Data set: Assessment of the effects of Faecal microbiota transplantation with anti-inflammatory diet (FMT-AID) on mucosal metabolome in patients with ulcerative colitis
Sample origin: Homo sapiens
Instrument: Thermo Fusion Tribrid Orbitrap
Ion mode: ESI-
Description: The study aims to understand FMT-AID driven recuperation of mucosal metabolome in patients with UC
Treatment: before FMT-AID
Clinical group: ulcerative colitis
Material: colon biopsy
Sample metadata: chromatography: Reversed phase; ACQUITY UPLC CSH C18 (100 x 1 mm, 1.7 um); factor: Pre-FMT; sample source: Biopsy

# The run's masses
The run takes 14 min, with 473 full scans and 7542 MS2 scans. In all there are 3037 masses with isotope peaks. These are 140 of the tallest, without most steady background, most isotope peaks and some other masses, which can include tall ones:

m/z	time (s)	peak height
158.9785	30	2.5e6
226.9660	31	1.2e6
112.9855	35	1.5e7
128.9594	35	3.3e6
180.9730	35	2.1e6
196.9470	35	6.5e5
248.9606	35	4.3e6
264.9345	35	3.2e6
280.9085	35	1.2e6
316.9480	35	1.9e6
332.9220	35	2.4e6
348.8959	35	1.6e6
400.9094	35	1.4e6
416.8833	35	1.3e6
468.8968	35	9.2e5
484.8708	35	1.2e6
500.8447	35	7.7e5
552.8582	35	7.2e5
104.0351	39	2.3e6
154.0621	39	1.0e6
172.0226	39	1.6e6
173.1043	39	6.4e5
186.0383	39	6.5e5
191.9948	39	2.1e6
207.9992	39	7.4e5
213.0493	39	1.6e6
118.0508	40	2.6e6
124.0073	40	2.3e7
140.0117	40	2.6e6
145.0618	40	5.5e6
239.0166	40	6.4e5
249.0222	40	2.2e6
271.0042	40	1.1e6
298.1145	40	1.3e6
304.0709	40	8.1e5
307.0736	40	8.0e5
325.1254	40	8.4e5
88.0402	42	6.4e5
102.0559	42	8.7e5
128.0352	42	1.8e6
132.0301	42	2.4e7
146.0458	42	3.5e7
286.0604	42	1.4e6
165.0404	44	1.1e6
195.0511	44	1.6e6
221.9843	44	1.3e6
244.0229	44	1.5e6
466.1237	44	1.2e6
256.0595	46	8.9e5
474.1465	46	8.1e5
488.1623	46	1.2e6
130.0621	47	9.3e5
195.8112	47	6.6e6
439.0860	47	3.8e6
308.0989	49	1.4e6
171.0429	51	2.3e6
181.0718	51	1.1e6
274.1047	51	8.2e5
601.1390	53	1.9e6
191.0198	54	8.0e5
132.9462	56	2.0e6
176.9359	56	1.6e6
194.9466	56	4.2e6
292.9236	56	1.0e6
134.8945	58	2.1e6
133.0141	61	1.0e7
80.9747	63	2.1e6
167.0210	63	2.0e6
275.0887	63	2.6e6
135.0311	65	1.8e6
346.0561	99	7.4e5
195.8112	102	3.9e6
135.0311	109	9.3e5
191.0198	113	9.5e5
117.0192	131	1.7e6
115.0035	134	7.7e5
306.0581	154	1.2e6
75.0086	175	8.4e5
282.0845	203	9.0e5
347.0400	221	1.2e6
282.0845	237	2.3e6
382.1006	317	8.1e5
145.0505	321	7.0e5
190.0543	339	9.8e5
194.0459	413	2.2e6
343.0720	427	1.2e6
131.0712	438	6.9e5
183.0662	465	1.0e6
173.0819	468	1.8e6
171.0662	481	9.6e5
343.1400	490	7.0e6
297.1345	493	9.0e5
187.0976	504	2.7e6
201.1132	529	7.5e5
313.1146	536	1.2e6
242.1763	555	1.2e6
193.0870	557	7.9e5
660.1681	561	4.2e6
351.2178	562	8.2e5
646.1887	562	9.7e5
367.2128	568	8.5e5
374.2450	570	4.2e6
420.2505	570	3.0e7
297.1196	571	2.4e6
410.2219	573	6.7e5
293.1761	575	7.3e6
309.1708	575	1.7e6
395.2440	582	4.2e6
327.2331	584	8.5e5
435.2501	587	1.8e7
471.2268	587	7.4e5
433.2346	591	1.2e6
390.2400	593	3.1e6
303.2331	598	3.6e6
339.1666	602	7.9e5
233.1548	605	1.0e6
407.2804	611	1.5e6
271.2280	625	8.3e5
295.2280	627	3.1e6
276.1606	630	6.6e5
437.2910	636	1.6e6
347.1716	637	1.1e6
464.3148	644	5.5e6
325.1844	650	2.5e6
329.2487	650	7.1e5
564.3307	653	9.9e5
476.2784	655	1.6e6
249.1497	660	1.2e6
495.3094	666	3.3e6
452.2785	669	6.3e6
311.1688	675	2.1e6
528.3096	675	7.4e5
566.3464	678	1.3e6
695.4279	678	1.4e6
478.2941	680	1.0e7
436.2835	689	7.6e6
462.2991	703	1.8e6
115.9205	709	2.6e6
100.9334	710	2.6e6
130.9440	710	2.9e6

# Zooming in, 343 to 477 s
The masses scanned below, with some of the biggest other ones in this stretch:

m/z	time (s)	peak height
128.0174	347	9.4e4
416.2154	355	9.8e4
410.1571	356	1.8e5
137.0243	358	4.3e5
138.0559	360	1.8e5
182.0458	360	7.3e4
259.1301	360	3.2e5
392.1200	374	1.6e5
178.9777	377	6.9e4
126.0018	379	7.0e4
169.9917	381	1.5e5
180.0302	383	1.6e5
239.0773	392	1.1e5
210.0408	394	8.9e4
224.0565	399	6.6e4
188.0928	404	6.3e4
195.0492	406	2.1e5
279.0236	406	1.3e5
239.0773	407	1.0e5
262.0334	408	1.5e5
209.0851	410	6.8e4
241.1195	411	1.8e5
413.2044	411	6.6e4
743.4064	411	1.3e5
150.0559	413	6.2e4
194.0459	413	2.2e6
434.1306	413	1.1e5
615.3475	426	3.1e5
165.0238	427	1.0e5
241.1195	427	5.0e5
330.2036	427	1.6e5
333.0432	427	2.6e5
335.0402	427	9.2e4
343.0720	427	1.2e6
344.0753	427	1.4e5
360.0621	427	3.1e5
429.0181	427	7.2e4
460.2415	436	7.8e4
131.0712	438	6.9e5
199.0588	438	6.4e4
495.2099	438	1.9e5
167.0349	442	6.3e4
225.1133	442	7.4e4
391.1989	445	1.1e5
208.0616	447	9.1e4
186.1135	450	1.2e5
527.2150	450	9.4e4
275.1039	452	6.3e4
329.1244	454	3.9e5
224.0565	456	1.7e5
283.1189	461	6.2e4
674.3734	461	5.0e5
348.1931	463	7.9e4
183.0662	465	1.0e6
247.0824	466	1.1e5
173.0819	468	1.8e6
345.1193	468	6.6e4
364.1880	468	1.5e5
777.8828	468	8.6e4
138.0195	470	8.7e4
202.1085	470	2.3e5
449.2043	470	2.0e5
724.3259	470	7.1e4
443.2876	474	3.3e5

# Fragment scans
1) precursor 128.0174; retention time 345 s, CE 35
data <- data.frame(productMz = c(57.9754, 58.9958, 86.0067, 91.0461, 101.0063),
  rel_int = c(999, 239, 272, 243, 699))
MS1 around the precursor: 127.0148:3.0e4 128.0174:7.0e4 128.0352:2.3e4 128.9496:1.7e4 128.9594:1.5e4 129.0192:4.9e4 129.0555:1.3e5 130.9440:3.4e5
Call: Precursor loses HCN to 101.0063, C2H2O to 86.0067.

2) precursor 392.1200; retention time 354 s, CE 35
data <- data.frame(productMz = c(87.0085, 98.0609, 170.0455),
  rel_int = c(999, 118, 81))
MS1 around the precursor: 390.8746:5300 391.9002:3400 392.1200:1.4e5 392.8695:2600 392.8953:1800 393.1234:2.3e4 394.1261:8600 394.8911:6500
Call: C15H22NO11-; most likely C15H23NO11 as [M-H]-. No structure assigned. Estimated probability 0.92. Class: Organooxygen compounds.
Possible structures for C15H23NO11 [M-H]- (probability): CC(=O)NC1C(O)CC(O)(C(=O)O)OC1C(O)C(COC(C)=O)OC(C)=O 0.18 | CC(=O)NC1C(O)CC(O)(C(=O)O)OC1C(OC(C)=O)C(O)COC(C)=O 0.12 | CC(=O)NC(C(O)CC(=O)C(=O)O)C(O)C(OC(C)=O)C(O)COC(C)=O 0.03 | not listed 0.67
Peak assignments: m/z 87.0085 C3H3O3- | m/z 98.0609 C5H8NO- | m/z 170.0455 C7H8NO4-

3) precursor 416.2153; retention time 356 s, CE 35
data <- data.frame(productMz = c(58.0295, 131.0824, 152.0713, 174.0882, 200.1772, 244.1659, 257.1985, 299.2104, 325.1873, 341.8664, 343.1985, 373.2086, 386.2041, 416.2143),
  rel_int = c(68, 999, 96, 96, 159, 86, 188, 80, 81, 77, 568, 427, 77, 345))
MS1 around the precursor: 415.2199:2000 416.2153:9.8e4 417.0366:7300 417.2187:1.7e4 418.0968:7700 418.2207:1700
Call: C17H30N5O7-; most likely C17H31N5O7 as [M-H]-. No structure assigned. Estimated probability 0.99. Class: Polypeptides.
Peak assignments: m/z 58.0295 C2H4NO- | m/z 131.0824 C5H11N2O2- | m/z 152.0713 C8H10NO2- | m/z 174.0882 C6H12N3O3- | m/z 200.1772 C10H22N3O- | m/z 244.1659 C11H22N3O3- | m/z 257.1985 C12H25N4O2- | m/z 325.1873 C15H25N4O4- (C2H5NO3 lost) | m/z 343.1985 C15H27N4O5- (C2H3NO2 lost) | m/z 373.2086 C16H29N4O6- (HNCO lost) | m/z 386.2041 C16H28N5O6- (CH2O lost) | m/z 416.2143 C17H30N5O7- (precursor)

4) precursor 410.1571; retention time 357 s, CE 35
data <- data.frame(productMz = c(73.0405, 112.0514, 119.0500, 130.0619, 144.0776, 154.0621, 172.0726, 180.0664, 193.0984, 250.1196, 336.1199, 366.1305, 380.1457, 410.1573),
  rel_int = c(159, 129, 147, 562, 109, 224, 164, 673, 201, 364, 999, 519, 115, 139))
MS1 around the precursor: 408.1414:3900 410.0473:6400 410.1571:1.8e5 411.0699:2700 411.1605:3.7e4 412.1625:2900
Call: Ion formula C18H24N3O8-; adduct and structure open. Estimated probability 1.00. Class: Polypeptides.
Peak assignments: m/z 73.0405 C2H5N2O- | m/z 112.0514 C4H6N3O- | m/z 119.0500 C8H7O- | m/z 130.0619 C4H8N3O2- | m/z 144.0776 C5H10N3O2- | m/z 154.0621 C6H8N3O2- | m/z 172.0726 C6H10N3O3- | m/z 180.0664 C9H10NO3- | m/z 193.0984 C10H13N2O2- | m/z 250.1196 C12H16N3O3- | m/z 336.1199 C15H18N3O6- (C3H6O2 lost) | m/z 366.1305 C16H20N3O7- (C2H4O lost) | m/z 380.1457 C17H22N3O7- (CH2O lost) | m/z 410.1573 C18H24N3O8- (precursor)

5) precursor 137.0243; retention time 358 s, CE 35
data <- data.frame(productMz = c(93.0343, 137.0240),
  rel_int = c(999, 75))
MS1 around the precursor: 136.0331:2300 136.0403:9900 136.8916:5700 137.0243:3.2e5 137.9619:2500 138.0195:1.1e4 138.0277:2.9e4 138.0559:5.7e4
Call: C7H5O3-; most likely C7H6O3 as [M-H]-. No structure assigned. Estimated probability 0.91.
Possible structures for C7H6O3 [M-H]- (probability): Salicylic acid, O=C(O)c1ccccc1O 0.27 | 4-Hydroxybenzoic acid, O=C(O)c1ccc(O)cc1 0.13 | 5-oxocyclohexa-1,3-diene-1-carboxylic acid, O=C1C=CC=C(C(=O)O)C1 0.04 | not listed 0.56
Peak assignments: m/z 93.0343 C6H5O- (CO2 lost) | m/z 137.0240 C7H5O3- (precursor)

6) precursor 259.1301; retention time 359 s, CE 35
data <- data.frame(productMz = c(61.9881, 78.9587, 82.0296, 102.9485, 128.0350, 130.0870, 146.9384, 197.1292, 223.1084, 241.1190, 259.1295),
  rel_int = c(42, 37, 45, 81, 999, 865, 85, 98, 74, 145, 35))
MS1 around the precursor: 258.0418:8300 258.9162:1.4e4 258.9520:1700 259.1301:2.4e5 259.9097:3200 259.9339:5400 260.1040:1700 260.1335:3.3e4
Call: Ion formula C11H19N2O5-; adduct and structure open. Estimated probability 1.00. Class: Carboxylic acids and derivatives.
Peak assignments: m/z 82.0296 C4H4NO- | m/z 128.0350 C5H6NO3- | m/z 130.0870 C6H12NO2- | m/z 197.1292 C10H17N2O2- (CH2O3 lost) | m/z 223.1084 C11H15N2O3- (2 H2O lost) | m/z 241.1190 C11H17N2O4- (H2O lost) | m/z 259.1295 C11H19N2O5- (precursor)

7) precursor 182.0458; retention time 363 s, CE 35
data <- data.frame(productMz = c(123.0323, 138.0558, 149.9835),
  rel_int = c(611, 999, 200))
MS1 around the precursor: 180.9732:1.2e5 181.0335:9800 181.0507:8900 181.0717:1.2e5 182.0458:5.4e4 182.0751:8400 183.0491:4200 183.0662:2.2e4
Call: Best ion formula, uncertain: C8H8NO4-. Estimated probability 0.83.
Peak assignments: m/z 123.0323 C6H5NO2-• | m/z 138.0558 C7H8NO2- (CO2 lost)

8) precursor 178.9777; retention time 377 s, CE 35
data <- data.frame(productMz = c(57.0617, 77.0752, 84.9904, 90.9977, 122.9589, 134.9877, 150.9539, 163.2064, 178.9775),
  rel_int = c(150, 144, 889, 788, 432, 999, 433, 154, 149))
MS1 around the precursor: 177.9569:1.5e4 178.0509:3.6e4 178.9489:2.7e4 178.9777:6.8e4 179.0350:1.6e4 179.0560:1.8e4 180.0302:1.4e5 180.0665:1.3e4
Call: Likely inorganic or metal-containing ion. Estimated probability 0.80. The spectrum may be mixed.

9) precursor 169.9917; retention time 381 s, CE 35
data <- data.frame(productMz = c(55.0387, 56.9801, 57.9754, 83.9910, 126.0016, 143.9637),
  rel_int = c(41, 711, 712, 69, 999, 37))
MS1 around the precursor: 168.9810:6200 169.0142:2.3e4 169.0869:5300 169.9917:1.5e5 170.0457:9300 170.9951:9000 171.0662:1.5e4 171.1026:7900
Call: C6H4NO3S-; most likely C6H5NO3S as [M-H]-. No structure assigned. Estimated probability 0.99.
Possible structures for C6H5NO3S [M-H]- (probability): 2-acetyl-1,3-thiazole-4-carboxylic acid, CC(=O)c1nc(C(=O)O)cs1 0.23 | 5-acetyl-1,3-thiazole-2-carboxylic acid, CC(=O)c1cnc(C(=O)O)s1 0.04 | 2-acetyl-1,3-thiazole-5-carboxylic acid, CC(=O)c1ncc(C(=O)O)s1 0.03 | not listed 0.70
Peak assignments: m/z 56.9801 C2HS- | m/z 57.9754 CNS- | m/z 83.9910 C3H2NS- (C3H2O3 lost) | m/z 126.0016 C5H4NOS- (CO2 lost)

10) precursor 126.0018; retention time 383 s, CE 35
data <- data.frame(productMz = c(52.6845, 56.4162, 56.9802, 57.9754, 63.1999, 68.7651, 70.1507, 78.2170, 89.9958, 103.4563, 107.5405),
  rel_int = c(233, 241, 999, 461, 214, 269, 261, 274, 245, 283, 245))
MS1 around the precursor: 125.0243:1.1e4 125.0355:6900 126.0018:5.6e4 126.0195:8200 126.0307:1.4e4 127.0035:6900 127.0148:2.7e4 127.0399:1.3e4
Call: Appears at about the same time as scan 9, which has this ion among its fragments, so it may be a piece broken off in the ion source. Without that clue: C5H4NOS-; most likely C5H5NOS as [M-H]-. No structure assigned. Much of the strong signal is not assigned to this ion.

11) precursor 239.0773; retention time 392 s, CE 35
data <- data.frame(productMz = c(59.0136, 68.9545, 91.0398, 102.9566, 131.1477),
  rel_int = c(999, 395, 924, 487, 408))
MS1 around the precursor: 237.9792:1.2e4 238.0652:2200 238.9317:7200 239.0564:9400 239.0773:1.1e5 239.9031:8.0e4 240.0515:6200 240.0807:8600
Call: Ion formula C8H15O8-; adduct and structure open. Estimated probability 1.00.
Peak assignments: m/z 59.0136 C2H3O2- | m/z 91.0398 C3H7O3-

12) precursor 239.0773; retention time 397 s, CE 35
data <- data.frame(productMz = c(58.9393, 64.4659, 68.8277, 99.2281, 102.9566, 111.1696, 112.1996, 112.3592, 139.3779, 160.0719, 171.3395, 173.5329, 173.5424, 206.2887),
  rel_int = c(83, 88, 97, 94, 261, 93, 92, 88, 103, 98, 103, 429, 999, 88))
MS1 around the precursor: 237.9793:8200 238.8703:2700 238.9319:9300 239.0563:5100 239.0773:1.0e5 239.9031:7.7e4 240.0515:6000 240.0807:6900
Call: Best ion formula, uncertain: C8H15O8-. Much of the strong signal is not assigned to this ion.

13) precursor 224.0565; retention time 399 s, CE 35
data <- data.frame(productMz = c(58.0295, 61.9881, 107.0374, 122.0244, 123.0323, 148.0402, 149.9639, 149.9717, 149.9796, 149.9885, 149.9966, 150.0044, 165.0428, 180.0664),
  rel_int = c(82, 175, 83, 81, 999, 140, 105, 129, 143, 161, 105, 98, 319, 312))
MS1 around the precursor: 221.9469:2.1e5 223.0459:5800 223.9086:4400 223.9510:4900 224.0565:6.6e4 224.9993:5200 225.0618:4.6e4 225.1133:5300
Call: Precursor loses CO2 to 180.0664.

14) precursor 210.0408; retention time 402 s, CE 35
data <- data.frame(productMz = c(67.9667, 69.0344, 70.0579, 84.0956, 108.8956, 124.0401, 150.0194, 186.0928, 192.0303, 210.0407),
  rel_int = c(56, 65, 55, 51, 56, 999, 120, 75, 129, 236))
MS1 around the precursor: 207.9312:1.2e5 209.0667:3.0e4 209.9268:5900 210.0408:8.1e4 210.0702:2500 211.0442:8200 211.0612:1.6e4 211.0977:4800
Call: Ion formula C9H8NO5-; adduct and structure open. Estimated probability 1.00.
Peak assignments: m/z 69.0344 C4H5O- | m/z 124.0401 C6H6NO2- (C3H2O3 lost) | m/z 150.0194 C7H4NO3- (C2H4O2 lost) | m/z 192.0303 C9H6NO4- (H2O lost) | m/z 210.0407 C9H8NO5- (precursor)

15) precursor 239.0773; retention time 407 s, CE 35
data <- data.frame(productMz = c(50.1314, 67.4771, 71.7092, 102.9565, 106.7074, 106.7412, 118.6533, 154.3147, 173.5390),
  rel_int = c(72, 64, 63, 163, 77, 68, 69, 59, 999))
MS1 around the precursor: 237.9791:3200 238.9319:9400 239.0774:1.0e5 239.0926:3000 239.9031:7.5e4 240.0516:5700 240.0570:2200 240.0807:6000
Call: Best ion formula, uncertain: C8H15O8-. A better scan would help confirm this. Much of the strong signal is not assigned to this ion.

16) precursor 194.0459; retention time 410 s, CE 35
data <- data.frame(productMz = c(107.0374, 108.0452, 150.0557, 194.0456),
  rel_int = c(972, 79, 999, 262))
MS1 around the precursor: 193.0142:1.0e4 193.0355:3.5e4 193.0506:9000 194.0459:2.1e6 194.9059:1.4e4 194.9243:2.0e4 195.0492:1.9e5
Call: Best structure, with high confidence: N-Acetyl Mesalazine, CC(=O)Nc1ccc(O)c(C(=O)O)c1 (C9H9NO4, [M-H]-). Estimated probability 0.96.
Possible structures for C9H9NO4 [M-H]- (probability): N-Acetyl Mesalazine, CC(=O)Nc1ccc(O)c(C(=O)O)c1 0.96 | not listed 0.04
Peak assignments: m/z 107.0374 C6H5NO-• | m/z 108.0452 C6H6NO- (C3H2O3 lost) | m/z 150.0557 C8H8NO2- (CO2 lost) | m/z 194.0456 C9H8NO4- (precursor)

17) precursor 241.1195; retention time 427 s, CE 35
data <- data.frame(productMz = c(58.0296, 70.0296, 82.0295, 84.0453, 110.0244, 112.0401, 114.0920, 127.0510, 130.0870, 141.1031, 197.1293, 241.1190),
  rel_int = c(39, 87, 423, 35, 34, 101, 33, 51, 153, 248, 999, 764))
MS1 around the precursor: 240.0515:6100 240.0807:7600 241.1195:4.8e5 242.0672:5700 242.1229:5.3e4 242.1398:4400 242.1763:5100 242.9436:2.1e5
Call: C11H17N2O4-; most likely C11H18N2O4 as [M-H]-. No structure assigned. Estimated probability 0.98. Class: Carboxylic acids and derivatives.
Possible structures for C11H18N2O4 [M-H]- (probability): Pyroglutamylleucine, CC(C)CC(NC(=O)C1CCC(=O)N1)C(=O)O 0.41 | PyroglutamylIsoleucine, CCC(C)C(NC(=O)C1CCC(=O)N1)C(=O)O 0.28 | 2-[(5-oxopyrrolidine-2-carbonyl)amino]hexanoic acid, CCCCC(NC(=O)C1CCC(=O)N1)C(=O)O 0.05 | not listed 0.26
Peak assignments: m/z 70.0296 C3H4NO- | m/z 82.0295 C4H4NO- | m/z 112.0401 C5H6NO2- | m/z 127.0510 C5H7N2O2- | m/z 130.0870 C6H12NO2- | m/z 141.1031 C7H13N2O- | m/z 197.1293 C10H17N2O2- (CO2 lost) | m/z 241.1190 C11H17N2O4- (precursor)

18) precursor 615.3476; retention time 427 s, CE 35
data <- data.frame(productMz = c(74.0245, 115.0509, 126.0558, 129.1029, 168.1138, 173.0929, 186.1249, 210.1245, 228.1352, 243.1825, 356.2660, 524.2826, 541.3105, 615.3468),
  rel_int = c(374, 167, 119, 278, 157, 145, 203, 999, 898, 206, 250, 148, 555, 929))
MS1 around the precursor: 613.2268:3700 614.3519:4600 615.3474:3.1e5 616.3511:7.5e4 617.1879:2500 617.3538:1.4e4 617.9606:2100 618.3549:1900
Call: Ion formula C26H47N8O9-; adduct and structure open. Estimated probability 0.98. Class: Carboxylic acids and derivatives.
Peak assignments: m/z 74.0245 C2H4NO2- | m/z 115.0509 C4H7N2O2- | m/z 126.0558 C6H8NO2- | m/z 129.1029 C6H13N2O- | m/z 168.1138 C8H14N3O- | m/z 173.0929 C7H13N2O3- | m/z 186.1249 C8H16N3O2- | m/z 210.1245 C10H16N3O2- | m/z 228.1352 C10H18N3O3- | m/z 243.1825 C11H23N4O2- | m/z 356.2660 C17H34N5O3- | m/z 524.2826 C23H38N7O7- (C3H9NO2 lost) | m/z 615.3468 C26H47N8O9- (precursor)

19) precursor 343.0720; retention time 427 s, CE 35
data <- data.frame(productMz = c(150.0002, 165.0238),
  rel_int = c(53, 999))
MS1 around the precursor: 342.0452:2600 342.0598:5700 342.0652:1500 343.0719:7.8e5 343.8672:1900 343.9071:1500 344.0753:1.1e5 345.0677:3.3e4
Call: [M+HCOO]- of C11H14N4O4S; probably 6-Methylmercaptopurine riboside, CSc1ncnc2c1ncn2C1OC(CO)C(O)C1O or a near isomer. Estimated probability 0.82. Class: Purine nucleosides.
Possible structures for C11H14N4O4S [M+HCOO]- (probability): 6-Methylmercaptopurine riboside, CSc1ncnc2c1ncn2C1OC(CO)C(O)C1O 0.32 | CSc1ncc2ncn(C3OC(CO)C(O)C3O)c2n1 0.04 | CSc1ncnc2c1cnn2C1OC(CO)C(O)C1O 0.03 | not listed 0.61
Peak assignments: m/z 165.0238 C6H5N4S-

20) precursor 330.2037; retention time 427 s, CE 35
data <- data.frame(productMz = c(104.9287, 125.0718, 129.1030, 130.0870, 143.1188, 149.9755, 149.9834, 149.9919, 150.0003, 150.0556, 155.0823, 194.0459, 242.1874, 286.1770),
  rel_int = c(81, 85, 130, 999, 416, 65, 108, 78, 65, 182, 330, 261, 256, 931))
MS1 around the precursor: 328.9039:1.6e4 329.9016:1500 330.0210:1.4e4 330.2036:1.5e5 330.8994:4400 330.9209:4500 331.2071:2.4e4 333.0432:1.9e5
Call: C15H28N3O5-; most likely C15H29N3O5 as [M-H]-. No structure assigned. Estimated probability 0.98. Class: Polypeptides.
Possible structures for C15H29N3O5 [M-H]- (probability): Val-Thr-Ile, CCC(C)C(NC(=O)C(NC(=O)C(N)C(C)C)C(C)O)C(=O)O 0.12 | Val-Thr-Leu, CC(C)CC(NC(=O)C(NC(=O)C(N)C(C)C)C(C)O)C(=O)O 0.07 | not listed 0.81
Peak assignments: m/z 125.0718 C6H9N2O- | m/z 129.1030 C6H13N2O- | m/z 130.0870 C6H12NO2- | m/z 143.1188 C7H15N2O- | m/z 150.0556 C8H8NO2- | m/z 155.0823 C7H11N2O2- | m/z 242.1874 C12H24N3O2- (C3H4O3 lost) | m/z 286.1770 C13H24N3O4- (C2H4O lost)

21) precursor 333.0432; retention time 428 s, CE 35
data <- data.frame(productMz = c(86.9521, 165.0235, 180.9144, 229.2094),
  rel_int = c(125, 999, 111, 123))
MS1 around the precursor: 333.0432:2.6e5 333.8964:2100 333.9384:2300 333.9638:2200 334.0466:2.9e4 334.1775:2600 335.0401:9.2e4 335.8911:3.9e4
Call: Comes out with scan 19, and the two masses fit one molecule, C11H14N4O4S, as [M+HCOO]- there and [M+Cl]- here. That would make the ion C11H14ClN4O4S-.
Peak assignments: m/z 165.0235 C6H5N4S-

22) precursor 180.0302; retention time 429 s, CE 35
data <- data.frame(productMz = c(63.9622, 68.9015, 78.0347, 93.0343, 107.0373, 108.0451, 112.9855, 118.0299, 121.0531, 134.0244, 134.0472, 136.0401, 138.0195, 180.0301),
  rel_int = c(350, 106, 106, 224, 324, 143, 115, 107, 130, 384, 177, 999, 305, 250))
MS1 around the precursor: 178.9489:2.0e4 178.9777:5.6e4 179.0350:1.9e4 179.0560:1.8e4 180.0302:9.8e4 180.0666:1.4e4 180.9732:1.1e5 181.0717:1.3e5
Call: Ion formula C8H6NO4-; adduct and structure open. Estimated probability 1.00.
Peak assignments: m/z 78.0347 C5H4N- | m/z 93.0343 C6H5O- (C2HNO3 lost) | m/z 107.0373 C6H5NO-• | m/z 108.0451 C6H6NO- (C2O3 lost) | m/z 118.0299 C7H4NO- (CH2O3 lost) | m/z 134.0244 C7H4NO2- (CH2O2 lost) | m/z 136.0401 C7H6NO2- (CO2 lost) | m/z 138.0195 C6H4NO3- (C2H2O lost) | m/z 180.0301 C8H6NO4- (precursor)

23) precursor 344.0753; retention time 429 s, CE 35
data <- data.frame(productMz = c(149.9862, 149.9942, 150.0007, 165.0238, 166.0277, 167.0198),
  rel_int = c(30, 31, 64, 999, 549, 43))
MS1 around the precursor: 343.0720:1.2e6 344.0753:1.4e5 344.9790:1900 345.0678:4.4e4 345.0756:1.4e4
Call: [M+HCOO]- of C11H14N4O4S; best candidate, uncertain: 6-Methylmercaptopurine riboside, CSc1ncnc2c1ncn2C1OC(CO)C(O)C1O. What was isolated is the M+1 isotope of that ion. Estimated probability 0.59.

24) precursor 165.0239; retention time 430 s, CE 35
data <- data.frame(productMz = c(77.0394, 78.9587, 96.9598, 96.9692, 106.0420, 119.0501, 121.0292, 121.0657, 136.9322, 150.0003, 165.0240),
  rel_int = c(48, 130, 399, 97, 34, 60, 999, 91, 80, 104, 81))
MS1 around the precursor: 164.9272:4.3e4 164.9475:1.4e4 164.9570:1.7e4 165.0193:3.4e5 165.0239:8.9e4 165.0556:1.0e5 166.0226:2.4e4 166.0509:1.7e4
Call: Appears at about the same time as scan 19, whose fragments include this mass, so it may be a piece formed before the scan. From this scan alone: Best ion formula, uncertain: C6H5N4S-. Possibly formed in the source. Much of the strong signal is not assigned to this ion. The spectrum may be mixed.

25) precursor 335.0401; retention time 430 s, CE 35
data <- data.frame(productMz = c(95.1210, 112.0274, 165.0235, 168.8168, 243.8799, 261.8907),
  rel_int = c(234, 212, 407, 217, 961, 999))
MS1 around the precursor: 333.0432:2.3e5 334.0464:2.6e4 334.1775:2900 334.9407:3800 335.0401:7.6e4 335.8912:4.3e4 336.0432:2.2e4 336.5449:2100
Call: Likely inorganic or metal-containing ion. Estimated probability 0.65.

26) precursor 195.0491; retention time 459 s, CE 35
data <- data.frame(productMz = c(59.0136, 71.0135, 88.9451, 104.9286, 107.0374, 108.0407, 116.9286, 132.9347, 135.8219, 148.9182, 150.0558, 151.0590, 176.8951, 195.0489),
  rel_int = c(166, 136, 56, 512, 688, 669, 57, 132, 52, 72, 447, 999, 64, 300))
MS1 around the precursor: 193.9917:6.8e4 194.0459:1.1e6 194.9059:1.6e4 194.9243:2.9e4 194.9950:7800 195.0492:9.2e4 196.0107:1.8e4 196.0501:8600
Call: Ion formula C9H8NO4-; adduct and structure open. What was isolated is the M+1 isotope of that ion.

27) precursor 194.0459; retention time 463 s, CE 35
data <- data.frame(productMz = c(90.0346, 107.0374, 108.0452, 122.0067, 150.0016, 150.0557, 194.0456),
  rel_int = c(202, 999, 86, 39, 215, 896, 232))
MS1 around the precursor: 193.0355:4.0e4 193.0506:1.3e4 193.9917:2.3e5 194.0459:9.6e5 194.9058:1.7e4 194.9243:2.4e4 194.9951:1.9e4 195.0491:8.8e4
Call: Ion formula C9H8NO4-; adduct and structure open. Estimated probability 1.00. Class: Benzene and substituted derivatives.
Peak assignments: m/z 90.0346 C6H4N- | m/z 107.0374 C6H5NO-• | m/z 108.0452 C6H6NO- (C3H2O3 lost) | m/z 150.0557 C8H8NO2- (CO2 lost) | m/z 194.0456 C9H8NO4- (precursor)

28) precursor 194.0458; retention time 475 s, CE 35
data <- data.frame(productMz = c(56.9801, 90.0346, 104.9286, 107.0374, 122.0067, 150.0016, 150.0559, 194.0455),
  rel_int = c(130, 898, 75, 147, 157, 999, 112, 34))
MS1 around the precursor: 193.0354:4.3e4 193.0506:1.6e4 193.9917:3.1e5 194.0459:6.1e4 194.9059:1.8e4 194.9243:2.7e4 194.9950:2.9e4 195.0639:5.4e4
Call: Ion formula C9H8NO4-; adduct and structure open. The spectrum may be mixed.

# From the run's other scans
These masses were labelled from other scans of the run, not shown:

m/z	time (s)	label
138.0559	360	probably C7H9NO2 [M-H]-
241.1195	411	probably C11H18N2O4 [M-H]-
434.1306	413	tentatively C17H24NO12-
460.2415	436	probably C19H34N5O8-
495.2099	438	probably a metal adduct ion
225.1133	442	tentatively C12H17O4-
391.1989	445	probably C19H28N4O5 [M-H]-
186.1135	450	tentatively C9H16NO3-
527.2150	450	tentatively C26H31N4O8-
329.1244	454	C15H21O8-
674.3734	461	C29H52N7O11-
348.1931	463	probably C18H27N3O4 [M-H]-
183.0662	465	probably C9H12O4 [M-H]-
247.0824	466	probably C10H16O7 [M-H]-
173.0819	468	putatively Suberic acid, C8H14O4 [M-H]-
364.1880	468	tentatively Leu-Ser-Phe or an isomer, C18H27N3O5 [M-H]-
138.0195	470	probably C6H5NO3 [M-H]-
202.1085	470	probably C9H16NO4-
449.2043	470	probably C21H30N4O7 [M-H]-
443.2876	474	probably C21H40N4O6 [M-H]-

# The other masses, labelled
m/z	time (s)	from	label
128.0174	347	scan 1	not assigned
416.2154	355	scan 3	probably C17H31N5O7 [M-H]-
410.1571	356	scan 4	C18H24N3O8-
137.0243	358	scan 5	probably C7H6O3 [M-H]-
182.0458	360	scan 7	tentatively C8H8NO4-
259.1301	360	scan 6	C11H19N2O5-
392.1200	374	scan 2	probably C15H23NO11 [M-H]-
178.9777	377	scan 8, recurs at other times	probably an inorganic or metal-containing ion (perhaps background, or a peak's tail)
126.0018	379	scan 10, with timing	C5H4NOS-, probably an in-source fragment of the molecule that gives 169.9917 (C6H5NO3S)
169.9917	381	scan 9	probably C6H5NO3S [M-H]-
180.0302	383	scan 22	C8H6NO4-
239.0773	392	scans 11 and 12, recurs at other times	C8H15O8- (perhaps background, or a peak's tail)
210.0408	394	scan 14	C9H8NO5-
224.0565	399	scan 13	not assigned
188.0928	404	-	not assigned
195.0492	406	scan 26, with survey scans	probably an isotope peak of 194.0459
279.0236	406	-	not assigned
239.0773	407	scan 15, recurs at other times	tentatively C8H15O8- (the spectrum may be mixed) (perhaps background, or a peak's tail)
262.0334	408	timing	probably [M-H+HCOONa]- of the molecule that gives 194.0459 (N-Acetyl Mesalazine)
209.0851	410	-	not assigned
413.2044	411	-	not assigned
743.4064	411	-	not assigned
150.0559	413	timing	probably an in-source fragment of the molecule that gives 194.0459 (N-Acetyl Mesalazine)
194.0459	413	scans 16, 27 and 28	N-Acetyl Mesalazine, C9H9NO4 [M-H]-
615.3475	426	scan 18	C26H47N8O9-
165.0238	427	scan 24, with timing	C6H5N4S-, probably an in-source fragment of the molecule that gives 343.0720 (likely 6-Methylmercaptopurine riboside or an isomer)
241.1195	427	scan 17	probably C11H18N2O4 [M-H]-
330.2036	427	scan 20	probably C15H29N3O5 [M-H]-
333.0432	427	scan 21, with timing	probably [M+Cl]- of the molecule that gives 343.0720 (likely 6-Methylmercaptopurine riboside or an isomer)
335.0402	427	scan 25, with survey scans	probably an isotope peak of 333.0432
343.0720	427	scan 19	likely 6-Methylmercaptopurine riboside or an isomer, C11H14N4O4S [M+HCOO]-
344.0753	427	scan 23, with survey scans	probably an isotope peak of 343.0720
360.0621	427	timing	probably [M+NO3]- of the molecule that gives 343.0720 (likely 6-Methylmercaptopurine riboside or an isomer)
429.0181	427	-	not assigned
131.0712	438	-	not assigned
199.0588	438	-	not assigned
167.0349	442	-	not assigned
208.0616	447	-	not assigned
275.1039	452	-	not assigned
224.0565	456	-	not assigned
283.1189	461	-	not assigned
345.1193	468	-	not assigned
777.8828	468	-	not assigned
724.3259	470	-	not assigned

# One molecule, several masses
- At 381 s, 2 masses probably come from one molecule, C6H5NO3S: 169.9917 [M-H]- and 126.0018 fragment.
- At 413 s, 3 masses probably come from one molecule, N-Acetyl Mesalazine (C9H9NO4): 194.0459 [M-H]-, 262.0334 [M-H+HCOONa]- and 150.0559 fragment.
- At 427 s, 4 masses probably come from one molecule, likely 6-Methylmercaptopurine riboside or an isomer (C11H14N4O4S): 343.0720 [M+HCOO]-, 333.0432 [M+Cl]-, 360.0621 [M+NO3]- and 165.0238 fragment.